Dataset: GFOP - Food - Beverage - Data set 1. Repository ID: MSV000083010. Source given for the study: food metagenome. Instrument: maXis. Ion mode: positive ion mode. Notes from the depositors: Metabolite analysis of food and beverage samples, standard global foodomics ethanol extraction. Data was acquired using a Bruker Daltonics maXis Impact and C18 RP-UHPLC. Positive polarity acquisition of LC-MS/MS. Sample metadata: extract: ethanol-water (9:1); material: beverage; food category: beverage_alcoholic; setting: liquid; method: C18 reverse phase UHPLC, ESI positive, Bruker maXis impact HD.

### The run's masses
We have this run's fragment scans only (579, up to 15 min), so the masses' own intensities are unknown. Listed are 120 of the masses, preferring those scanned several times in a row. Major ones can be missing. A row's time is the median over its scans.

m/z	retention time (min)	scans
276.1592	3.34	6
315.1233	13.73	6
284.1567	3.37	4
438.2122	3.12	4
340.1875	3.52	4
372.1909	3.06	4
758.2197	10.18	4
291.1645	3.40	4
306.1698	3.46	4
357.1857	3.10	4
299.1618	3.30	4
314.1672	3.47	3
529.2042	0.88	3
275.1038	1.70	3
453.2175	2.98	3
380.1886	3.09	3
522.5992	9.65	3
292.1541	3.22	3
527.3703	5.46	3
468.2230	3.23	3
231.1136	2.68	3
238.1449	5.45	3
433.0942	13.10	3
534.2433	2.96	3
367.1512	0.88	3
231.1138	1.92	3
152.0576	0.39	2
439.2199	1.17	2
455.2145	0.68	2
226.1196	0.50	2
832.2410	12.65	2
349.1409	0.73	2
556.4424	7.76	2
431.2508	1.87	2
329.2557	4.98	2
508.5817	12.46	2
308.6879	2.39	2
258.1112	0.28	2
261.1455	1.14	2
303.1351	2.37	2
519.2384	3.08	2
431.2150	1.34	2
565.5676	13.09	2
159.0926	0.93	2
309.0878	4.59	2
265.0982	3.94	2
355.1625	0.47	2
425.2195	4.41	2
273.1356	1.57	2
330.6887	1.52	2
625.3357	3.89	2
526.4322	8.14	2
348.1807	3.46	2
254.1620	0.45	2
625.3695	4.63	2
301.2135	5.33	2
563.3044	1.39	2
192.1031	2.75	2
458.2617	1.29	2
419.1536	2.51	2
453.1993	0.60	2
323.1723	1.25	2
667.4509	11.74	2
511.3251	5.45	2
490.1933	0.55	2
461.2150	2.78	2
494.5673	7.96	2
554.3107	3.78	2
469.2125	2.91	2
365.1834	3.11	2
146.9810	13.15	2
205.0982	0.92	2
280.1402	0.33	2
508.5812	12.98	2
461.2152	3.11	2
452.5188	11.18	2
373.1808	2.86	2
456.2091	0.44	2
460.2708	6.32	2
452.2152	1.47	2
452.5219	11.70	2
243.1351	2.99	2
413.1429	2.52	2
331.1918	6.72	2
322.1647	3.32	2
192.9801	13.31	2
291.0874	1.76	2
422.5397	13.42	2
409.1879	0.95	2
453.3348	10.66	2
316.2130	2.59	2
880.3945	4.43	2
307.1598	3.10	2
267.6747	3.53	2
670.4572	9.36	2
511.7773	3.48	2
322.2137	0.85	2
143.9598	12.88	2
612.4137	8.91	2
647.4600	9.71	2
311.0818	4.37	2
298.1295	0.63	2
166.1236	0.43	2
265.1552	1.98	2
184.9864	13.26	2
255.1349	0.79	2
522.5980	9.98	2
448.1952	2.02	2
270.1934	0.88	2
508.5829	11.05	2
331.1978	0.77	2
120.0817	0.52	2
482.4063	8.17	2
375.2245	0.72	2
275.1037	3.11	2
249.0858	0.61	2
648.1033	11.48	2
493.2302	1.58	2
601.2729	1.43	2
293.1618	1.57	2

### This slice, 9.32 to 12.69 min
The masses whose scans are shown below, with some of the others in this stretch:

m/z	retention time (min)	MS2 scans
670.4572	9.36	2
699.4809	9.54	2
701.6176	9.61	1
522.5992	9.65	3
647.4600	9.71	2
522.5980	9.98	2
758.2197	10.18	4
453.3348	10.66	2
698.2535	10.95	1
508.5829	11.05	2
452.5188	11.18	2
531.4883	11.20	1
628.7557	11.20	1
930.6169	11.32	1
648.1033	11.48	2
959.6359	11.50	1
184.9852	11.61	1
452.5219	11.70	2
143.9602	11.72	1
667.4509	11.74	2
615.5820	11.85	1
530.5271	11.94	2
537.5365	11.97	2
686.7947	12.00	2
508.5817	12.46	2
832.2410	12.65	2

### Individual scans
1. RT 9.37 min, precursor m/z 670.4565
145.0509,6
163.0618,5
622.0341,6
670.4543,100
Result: Best ion formula, uncertain: C36H64NO10+.
Possible structures for C36H60O10 [M+NH4]+ (probability): CC(O)(CC(=O)O)CC(=O)OC1C(O)CC2(C)C3=C(CCC2C1(C)C)C1(C)CCC(C(CO)CCC(O)C(C)(C)O)C1(C)C(O)C3: 13%; something else: 87%
Peak formulas, by exact mass: 145.0509 C6H9O4+; 163.0618 C6H11O5+; 670.4543 precursor

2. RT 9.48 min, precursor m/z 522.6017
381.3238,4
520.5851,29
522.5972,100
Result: Best ion formula, uncertain: C36H76N+.

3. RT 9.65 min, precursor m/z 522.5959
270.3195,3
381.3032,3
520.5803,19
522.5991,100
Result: The ion is C36H76N+. This scan alone may not settle the call.

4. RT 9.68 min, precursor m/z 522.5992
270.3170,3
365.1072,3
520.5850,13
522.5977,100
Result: The ion is C36H76N+.

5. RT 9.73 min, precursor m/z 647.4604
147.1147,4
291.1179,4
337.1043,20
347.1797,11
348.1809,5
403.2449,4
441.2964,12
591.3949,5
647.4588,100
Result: The ion is C42H64O3P+.

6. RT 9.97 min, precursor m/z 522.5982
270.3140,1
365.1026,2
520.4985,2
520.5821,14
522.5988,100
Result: Best ion formula, uncertain: C36H76N+.

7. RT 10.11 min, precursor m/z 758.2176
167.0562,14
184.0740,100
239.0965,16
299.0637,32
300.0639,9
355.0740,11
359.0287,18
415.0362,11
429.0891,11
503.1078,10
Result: Reads as siloxane background ion.

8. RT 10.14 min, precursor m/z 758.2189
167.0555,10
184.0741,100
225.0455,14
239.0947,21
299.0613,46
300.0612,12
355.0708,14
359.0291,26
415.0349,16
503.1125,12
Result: Reads as siloxane background ion.

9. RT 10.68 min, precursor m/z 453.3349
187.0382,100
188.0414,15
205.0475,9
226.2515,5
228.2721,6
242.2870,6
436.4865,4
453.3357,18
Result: Best ion formula, uncertain: C28H46NaO3+. This ion alone may not settle the call.
Peak formulas, by exact mass: 187.0382 C9H8NaO3+; 453.3357 precursor

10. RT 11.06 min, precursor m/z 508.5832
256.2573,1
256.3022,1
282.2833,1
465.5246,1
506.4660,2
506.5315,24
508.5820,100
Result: Best ion formula, uncertain: C35H74N+.

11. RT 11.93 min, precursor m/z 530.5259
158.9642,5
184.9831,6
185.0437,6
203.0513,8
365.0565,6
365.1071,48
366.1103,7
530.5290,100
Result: Best ion formula, uncertain: C34H69NNaO+. This ion alone may not settle the call.

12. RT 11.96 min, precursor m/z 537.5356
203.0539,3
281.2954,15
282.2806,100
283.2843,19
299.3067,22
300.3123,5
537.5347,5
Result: Tentatively N-[2-(hexadecanoylamino)ethyl]hexadecanamide, CCCCCCCCCCCCCCCC(=O)NCCNC(=O)CCCCCCCCCCCCCCC or a related isomer (C34H68N2O2, [M+H]+).
Peak formulas, by exact mass: 281.2954 C18H37N2+; 282.2806 C18H36NO+; 299.3067 C18H39N2O+; 537.5347 precursor

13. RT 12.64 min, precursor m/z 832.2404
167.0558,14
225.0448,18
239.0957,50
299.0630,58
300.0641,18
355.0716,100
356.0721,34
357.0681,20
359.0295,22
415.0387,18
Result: Reads as siloxane background ion.

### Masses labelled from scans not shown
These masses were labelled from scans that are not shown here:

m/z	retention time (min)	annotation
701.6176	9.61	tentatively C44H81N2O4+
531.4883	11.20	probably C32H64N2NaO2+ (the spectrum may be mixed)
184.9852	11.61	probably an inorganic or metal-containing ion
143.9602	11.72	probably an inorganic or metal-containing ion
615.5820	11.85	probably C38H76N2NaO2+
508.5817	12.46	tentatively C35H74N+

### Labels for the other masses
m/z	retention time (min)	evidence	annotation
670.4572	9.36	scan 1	tentatively C36H64NO10+
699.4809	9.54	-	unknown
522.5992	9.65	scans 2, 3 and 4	tentatively C36H76N+
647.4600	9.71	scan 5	probably C42H64O3P+
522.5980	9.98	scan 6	tentatively C36H76N+
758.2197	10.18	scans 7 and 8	probably a siloxane background ion
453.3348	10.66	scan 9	tentatively C28H46NaO3+
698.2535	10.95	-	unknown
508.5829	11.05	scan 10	tentatively C35H74N+
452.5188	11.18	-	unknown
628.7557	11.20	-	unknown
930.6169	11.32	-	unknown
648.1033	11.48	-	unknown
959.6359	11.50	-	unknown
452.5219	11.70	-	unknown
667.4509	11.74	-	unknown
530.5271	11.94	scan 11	tentatively C34H69NNaO+
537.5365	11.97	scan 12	tentatively N-[2-(hexadecanoylamino)ethyl]hexadecanamide or an isomer, C34H68N2O2 [M+H]+, usually a lab contaminant
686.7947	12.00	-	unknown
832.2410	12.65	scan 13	probably a siloxane background ion